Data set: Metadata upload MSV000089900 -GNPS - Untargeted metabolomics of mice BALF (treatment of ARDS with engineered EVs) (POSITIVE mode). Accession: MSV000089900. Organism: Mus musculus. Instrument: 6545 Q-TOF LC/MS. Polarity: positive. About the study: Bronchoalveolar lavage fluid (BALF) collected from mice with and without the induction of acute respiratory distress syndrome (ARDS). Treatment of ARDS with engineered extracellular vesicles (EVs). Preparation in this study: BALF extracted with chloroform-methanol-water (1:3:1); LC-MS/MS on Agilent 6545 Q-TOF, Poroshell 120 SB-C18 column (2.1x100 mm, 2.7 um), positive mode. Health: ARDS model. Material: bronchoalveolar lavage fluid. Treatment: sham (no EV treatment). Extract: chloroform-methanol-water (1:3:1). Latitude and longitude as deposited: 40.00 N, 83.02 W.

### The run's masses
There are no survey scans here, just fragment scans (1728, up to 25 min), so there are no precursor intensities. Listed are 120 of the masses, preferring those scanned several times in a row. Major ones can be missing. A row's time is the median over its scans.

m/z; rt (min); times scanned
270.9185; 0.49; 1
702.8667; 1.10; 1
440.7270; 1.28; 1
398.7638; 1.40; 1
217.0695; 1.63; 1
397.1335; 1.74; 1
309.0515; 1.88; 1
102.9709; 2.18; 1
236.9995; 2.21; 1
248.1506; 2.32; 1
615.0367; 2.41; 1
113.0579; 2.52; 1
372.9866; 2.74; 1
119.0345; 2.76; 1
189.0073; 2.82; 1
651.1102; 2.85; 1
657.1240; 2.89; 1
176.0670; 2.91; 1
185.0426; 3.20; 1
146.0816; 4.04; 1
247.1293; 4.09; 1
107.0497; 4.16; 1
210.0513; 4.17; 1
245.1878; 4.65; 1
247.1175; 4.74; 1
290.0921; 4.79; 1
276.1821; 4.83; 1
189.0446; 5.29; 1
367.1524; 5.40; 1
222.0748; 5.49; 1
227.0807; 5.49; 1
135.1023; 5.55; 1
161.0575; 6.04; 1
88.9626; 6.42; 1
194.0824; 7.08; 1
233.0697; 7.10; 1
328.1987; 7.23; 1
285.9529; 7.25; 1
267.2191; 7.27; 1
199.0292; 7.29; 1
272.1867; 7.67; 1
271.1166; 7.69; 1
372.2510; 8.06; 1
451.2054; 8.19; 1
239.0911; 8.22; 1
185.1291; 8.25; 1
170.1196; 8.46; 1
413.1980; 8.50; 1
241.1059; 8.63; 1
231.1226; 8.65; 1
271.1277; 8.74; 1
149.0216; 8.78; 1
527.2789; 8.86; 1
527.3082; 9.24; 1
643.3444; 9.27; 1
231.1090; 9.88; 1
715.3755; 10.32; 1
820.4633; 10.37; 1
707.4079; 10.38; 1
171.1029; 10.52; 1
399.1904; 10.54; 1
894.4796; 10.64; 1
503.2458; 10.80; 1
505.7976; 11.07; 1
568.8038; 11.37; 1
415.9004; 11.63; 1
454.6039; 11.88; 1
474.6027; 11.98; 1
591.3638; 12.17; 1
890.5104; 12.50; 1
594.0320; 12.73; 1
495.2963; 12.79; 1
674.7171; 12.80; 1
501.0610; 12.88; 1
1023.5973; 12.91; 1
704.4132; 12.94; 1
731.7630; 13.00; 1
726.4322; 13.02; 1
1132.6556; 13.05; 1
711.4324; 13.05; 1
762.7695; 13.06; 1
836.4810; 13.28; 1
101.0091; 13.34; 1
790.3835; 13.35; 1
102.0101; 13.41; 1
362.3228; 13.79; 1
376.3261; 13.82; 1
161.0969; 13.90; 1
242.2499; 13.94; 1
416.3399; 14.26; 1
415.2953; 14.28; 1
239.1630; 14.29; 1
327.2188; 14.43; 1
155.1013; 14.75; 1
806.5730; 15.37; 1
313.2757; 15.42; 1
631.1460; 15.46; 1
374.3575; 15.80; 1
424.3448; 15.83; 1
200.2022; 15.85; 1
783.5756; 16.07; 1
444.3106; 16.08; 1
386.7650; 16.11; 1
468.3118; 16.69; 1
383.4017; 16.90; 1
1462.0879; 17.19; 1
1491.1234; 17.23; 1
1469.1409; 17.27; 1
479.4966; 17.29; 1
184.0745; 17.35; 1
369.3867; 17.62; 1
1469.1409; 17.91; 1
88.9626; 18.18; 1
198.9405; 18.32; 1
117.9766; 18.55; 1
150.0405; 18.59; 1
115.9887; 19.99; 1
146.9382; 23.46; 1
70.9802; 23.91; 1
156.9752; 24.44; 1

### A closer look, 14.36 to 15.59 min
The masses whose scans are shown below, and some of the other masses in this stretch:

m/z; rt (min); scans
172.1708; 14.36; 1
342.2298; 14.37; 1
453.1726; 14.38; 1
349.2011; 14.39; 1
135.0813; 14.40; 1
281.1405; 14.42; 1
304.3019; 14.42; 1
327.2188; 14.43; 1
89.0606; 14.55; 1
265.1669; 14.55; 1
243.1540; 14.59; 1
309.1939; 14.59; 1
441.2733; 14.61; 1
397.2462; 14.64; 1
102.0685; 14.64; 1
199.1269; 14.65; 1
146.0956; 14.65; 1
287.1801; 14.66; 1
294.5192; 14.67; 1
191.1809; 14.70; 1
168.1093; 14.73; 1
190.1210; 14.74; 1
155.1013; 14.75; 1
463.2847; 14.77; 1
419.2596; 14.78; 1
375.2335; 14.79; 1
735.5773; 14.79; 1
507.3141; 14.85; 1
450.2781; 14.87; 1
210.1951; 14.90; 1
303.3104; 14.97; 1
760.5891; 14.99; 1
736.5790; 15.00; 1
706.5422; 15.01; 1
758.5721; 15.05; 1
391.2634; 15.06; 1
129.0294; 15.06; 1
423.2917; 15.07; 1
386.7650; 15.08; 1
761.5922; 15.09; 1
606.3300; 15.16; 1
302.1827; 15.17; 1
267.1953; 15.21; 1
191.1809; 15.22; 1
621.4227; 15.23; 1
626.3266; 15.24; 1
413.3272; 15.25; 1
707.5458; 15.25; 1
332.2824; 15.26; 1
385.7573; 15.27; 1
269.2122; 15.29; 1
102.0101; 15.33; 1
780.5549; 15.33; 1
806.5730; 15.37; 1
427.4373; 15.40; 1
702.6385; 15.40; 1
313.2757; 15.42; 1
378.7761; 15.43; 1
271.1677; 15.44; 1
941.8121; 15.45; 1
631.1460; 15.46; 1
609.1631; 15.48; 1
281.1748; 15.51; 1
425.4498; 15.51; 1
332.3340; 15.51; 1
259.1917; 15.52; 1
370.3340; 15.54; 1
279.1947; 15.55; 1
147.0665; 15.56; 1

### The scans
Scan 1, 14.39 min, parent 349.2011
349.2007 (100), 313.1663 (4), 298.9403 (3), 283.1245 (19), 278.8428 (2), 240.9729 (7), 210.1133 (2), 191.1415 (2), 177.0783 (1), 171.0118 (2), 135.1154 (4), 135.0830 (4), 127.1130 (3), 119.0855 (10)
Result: Best ion formula, uncertain: C18H30NaO5+. Another ion of the same compound would help confirm this.

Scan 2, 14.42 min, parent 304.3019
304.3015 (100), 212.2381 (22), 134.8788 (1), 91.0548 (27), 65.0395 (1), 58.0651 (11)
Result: The ion is C21H38N+.
Peak assignments: 58.0651: C3H8N+; 65.0395: C5H5+; 91.0548: C7H7+; 212.2381: C14H30N+ (loss of C7H8); 304.3015: precursor

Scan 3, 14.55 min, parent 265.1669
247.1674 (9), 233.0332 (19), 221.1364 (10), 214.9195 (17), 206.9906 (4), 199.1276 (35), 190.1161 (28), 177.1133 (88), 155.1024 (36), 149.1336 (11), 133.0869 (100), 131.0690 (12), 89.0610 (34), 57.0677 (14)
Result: Possibly a dimer of the ion at 133.0869. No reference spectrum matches. Formula: undetermined.

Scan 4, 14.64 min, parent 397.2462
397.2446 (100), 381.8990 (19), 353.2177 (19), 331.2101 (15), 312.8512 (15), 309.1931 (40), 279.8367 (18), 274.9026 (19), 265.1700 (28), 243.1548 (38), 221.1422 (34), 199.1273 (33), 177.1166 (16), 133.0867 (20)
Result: Best ion formula, uncertain: C18H37O9+. Some main peaks are unassigned, so the spectrum may be mixed.

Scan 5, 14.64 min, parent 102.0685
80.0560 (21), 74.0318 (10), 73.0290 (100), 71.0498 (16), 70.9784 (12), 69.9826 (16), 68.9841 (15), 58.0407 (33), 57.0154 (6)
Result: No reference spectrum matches. Formula: undetermined.

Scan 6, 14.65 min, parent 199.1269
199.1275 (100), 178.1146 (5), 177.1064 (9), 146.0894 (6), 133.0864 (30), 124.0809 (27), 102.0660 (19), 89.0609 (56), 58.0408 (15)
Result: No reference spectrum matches. Formula: undetermined.

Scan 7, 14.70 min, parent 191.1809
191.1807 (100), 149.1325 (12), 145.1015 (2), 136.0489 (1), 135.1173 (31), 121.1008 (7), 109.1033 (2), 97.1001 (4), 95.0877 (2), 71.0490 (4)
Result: The ion is C14H23+.
Peak assignments: 121.1008: C9H13+ (loss of C5H10); 135.1173: C10H15+ (loss of C4H8); 149.1325: C11H17+ (loss of C3H6); 191.1807: precursor

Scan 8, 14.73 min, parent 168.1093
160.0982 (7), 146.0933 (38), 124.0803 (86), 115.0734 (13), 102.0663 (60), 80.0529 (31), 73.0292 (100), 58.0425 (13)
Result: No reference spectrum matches. Formula: undetermined.

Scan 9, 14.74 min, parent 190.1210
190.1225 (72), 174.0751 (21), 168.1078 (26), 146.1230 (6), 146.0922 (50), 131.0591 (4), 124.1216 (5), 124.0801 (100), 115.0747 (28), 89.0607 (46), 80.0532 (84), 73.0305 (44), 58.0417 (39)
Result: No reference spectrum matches. Formula: undetermined.

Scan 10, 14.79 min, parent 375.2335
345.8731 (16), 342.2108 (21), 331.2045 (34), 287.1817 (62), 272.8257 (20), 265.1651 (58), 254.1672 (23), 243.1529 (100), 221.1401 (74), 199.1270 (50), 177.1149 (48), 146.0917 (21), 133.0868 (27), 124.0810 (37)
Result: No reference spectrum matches. Formula: undetermined.

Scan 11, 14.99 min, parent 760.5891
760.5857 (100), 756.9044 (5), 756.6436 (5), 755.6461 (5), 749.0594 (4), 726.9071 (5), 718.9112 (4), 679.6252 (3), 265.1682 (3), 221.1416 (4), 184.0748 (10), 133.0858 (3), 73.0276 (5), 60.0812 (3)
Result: phosphatidylcholine; PC 34:1; C42H82NO8P; [M+H]+.
Peak assignments: 60.0812: C3H10N+; 184.0748: C5H15NO4P+; 221.1416: C13H19NO2+•; 265.1682: C15H23NO3+•; 760.5857: precursor

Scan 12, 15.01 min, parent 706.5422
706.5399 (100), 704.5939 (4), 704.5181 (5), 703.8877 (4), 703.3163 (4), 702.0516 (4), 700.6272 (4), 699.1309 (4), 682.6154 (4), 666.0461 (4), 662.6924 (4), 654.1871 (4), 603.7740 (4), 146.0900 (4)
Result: Lipid: PC 30:0 (C38H76NO8P, [M+H]+).

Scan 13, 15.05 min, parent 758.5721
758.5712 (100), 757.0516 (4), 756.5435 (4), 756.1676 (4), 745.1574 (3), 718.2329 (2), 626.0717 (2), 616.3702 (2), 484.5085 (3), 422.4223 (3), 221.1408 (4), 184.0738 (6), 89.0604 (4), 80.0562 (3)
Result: Level 3: PC 34:2 | C42H80NO8P | [M+H]+.
Peak assignments: 184.0738: C5H15NO4P+; 484.5085: C31H66NO2+; 758.5712: precursor

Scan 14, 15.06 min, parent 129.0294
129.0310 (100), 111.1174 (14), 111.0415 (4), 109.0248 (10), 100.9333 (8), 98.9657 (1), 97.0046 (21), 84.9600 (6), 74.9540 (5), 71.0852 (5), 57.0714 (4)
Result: Reads as inorganic or metal-containing ion. This scan alone may not settle the call.

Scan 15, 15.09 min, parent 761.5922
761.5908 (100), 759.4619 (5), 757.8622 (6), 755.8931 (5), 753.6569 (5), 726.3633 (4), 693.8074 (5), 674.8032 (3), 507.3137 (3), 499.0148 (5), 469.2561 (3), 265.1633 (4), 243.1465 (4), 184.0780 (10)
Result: Best ion formula, uncertain: C42H83NO8P+. What was isolated is the M+1 isotope of that ion.

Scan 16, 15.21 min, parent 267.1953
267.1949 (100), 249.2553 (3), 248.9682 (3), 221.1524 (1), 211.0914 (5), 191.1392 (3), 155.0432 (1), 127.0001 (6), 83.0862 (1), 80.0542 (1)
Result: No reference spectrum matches. Formula: undetermined. Precursor loses C2H6O to 221.1524.

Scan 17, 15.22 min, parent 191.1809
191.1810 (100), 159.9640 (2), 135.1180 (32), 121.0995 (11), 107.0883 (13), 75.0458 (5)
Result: The ion is C14H23+. This scan alone may not settle the call.
Peak assignments: 135.1180: C10H15+ (loss of C4H8); 191.1810: precursor

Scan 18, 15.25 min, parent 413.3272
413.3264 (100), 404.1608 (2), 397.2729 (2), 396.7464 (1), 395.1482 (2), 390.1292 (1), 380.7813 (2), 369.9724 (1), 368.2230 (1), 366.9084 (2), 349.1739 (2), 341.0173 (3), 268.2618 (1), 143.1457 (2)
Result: Best ion formula, uncertain: C22H46NaO5+. Another ion of the same compound would help confirm this.

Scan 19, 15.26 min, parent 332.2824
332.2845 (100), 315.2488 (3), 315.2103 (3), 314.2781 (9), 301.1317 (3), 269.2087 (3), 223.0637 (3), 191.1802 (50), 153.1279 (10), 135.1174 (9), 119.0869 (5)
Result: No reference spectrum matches. Formula: undetermined.

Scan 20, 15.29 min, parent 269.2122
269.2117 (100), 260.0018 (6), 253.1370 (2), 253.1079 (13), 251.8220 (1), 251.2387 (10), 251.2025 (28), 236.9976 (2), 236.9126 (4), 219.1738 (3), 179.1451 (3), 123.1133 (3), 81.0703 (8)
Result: Best ion formula, uncertain: C16H29O3+.

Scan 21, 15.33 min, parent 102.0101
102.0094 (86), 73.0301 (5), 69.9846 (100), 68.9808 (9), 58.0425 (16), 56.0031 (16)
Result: Reads as inorganic or metal-containing ion. This scan alone may not settle the call.

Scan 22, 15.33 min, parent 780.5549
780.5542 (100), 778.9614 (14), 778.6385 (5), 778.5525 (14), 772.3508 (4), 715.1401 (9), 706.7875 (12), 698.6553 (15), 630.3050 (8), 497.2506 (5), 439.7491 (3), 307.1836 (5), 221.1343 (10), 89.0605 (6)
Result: Best ion formula, uncertain: C42H80NNaO8P+. This scan alone may not settle the call.

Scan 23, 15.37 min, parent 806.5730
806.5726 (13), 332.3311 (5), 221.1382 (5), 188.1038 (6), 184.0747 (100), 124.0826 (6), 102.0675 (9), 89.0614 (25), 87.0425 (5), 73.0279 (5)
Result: phosphatidylcholine; PC 38:6; C46H80NO8P; [M+H]+.
Peak assignments: 73.0279: C3H5O2+; 184.0747: C5H15NO4P+; 332.3311: C23H42N+; 806.5726: precursor

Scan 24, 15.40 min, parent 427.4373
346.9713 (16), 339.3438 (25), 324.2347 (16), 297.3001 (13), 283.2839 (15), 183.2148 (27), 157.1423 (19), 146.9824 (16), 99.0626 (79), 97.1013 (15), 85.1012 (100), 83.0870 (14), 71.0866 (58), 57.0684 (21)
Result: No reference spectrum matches. Formula: undetermined.

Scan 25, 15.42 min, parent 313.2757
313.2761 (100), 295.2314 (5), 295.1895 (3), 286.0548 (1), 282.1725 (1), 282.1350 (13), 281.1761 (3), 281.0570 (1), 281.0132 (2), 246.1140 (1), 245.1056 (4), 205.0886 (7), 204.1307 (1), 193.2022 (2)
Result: The ion is C19H37O3+. This scan alone may not settle the call.

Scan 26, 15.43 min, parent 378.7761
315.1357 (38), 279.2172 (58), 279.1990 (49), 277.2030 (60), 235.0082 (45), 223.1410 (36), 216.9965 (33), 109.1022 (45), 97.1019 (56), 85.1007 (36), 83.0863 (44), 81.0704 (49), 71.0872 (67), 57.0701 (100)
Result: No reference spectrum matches. Formula: undetermined.

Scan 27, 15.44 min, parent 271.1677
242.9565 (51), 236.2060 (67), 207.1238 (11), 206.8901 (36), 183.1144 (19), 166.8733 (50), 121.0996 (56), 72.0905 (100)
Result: Best ion formula, uncertain: C16H24NaO2+. Another ion of the same compound would help confirm this. Some main peaks are unassigned, so the spectrum may be mixed.

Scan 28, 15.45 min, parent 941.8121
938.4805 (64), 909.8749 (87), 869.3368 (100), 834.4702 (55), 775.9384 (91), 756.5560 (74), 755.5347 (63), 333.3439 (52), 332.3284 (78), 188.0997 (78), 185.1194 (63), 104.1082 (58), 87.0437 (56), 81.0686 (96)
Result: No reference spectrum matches. Formula: undetermined.

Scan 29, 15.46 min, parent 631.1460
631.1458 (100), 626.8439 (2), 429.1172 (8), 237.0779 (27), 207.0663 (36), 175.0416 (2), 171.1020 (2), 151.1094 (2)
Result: Likely formula C31H28O13 ([M+Na]+, ion C31H28NaO13+). Another ion of the same compound would help confirm this.
Peak assignments: 151.1094: C8H16NaO+; 171.1020: C9H15O3+; 207.0663: C11H11O4+; 631.1458: precursor

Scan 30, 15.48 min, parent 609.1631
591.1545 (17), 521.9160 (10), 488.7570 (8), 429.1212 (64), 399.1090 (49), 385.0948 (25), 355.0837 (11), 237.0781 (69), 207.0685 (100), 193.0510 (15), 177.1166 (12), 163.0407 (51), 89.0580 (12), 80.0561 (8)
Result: Appears at about the same time as scan 29, and together they fit one molecule, C31H28O13, as [M+Na]+ there and [M+H]+ here. The ion is then C31H29O13+.

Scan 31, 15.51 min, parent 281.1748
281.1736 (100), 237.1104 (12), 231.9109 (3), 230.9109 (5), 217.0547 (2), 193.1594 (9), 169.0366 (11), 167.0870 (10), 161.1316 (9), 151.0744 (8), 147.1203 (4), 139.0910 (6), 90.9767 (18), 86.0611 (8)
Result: Best ion formula, uncertain: C14H26NaO4+. This scan alone may not settle the call.

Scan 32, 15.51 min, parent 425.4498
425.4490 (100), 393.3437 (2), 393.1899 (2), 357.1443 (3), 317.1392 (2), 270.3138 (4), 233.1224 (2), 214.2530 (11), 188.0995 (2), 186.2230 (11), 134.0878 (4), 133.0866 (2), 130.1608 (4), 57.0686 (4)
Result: Best ion formula, uncertain: C27H57N2O+.

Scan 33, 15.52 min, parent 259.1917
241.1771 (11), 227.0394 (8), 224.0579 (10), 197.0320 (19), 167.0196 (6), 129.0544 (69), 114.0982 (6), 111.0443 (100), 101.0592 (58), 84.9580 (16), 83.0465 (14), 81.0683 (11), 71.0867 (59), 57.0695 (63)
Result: [M+H]+ of C14H26O4; best candidate, uncertain: dibutyladipate, CCCCOC(=O)CCCCC(=O)OCCCC. This scan alone may not settle the call.
Candidates for C14H26O4 [M+H]+, with the chance of each: dibutyladipate, CCCCOC(=O)CCCCC(=O)OCCCC, p=51%; Diisobutyl adipate, CC(C)COC(=O)CCCCC(=O)OCC(C)C, p=5%; 1-O-butyl 6-O-(2-methylpropyl) hexanedioate, CCCCOC(=O)CCCCC(=O)OCC(C)C, p=3%; 6-octoxy-6-oxohexanoic acid, CCCCCCCCOC(=O)CCCCC(=O)O, p=3%; something else, p=38%
Peak assignments: 57.0695: C4H9+; 71.0867: C5H11+; 101.0592: C5H9O2+; 111.0443: C6H7O2+; 129.0544: C6H9O3+

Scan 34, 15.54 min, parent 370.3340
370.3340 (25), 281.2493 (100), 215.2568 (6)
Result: The ion is C22H44NO3+.
Peak assignments: 281.2493: C18H33O2+ (loss of C4H11NO); 370.3340: precursor

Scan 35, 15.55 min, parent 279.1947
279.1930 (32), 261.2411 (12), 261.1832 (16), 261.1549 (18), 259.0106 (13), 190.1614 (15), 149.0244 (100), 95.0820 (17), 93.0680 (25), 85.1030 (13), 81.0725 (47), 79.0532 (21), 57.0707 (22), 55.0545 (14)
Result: Best ion formula, uncertain: C15H28NaO3+.

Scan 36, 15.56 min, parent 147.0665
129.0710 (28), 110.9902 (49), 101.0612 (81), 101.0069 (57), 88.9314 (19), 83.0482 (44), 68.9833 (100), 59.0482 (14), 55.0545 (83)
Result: The ion is C6H11O4+. This scan alone may not settle the call.

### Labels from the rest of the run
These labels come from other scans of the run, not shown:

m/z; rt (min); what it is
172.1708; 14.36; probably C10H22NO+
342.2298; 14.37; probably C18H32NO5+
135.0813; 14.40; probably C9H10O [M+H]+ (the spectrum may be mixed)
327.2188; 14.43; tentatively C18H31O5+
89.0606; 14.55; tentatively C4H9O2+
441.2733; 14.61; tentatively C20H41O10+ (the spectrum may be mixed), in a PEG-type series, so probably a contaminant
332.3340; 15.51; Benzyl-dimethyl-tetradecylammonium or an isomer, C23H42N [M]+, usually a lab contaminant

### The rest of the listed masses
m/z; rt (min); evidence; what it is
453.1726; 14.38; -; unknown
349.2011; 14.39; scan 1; tentatively C18H30NaO5+
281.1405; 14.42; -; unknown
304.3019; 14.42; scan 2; C21H38N+
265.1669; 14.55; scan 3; unknown
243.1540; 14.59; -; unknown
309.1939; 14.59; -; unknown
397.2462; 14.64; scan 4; tentatively C18H37O9+ (the spectrum may be mixed), in a PEG-type series, so probably a contaminant
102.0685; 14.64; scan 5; unknown
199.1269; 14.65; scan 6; unknown
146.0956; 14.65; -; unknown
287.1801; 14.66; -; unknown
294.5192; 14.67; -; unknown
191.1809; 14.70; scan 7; C14H23+
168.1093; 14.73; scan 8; unknown
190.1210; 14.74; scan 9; unknown
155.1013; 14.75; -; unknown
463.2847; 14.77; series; probably a PEG-type polymer or detergent, in a series with steps of C2H4O
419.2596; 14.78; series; probably a PEG-type polymer or detergent, in a series with steps of C2H4O
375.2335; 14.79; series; probably a PEG-type polymer or detergent, in a series with steps of C2H4O
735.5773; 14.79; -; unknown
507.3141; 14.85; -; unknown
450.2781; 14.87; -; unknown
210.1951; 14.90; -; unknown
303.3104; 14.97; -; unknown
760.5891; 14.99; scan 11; PC 34:1, C42H82NO8P [M+H]+
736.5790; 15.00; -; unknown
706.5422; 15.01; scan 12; PC 30:0, C38H76NO8P [M+H]+
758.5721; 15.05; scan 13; PC 34:2, C42H80NO8P [M+H]+
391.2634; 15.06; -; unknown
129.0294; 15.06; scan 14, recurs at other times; probably an inorganic or metal-containing ion (perhaps background, or a peak's tail)
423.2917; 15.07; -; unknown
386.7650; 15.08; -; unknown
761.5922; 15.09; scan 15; perhaps an isotope peak of C42H83NO8P+
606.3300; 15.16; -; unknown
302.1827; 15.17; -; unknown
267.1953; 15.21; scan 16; unknown
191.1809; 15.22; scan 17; probably C14H23+
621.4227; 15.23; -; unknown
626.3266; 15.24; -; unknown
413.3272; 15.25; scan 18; tentatively C22H46NaO5+
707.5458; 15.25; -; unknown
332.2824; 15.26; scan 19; unknown
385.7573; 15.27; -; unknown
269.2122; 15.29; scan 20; tentatively C16H29O3+
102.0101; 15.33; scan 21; probably an inorganic or metal-containing ion
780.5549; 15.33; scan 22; tentatively C42H80NNaO8P+
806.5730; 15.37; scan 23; PC 38:6, C46H80NO8P [M+H]+
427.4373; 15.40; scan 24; unknown
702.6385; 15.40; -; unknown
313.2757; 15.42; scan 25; probably C19H37O3+
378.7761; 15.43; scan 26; unknown
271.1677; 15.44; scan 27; tentatively C16H24NaO2+ (the spectrum may be mixed)
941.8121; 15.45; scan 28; unknown
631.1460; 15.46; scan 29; probably C31H28O13 [M+Na]+
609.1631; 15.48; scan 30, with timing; probably [M+H]+ of the molecule that gives 631.1460 (C31H28O13)
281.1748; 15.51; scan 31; tentatively C14H26NaO4+
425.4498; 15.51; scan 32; tentatively C27H57N2O+
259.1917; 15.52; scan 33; tentatively dibutyladipate, C14H26O4 [M+H]+, usually a lab contaminant
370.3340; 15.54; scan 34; C22H44NO3+
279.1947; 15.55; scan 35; tentatively C15H28NaO3+
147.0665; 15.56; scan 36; probably C6H11O4+

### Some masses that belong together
- At 15.46 min, 2 masses probably come from one molecule, C31H28O13: 631.1460 [M+Na]+ and 609.1631 [M+H]+.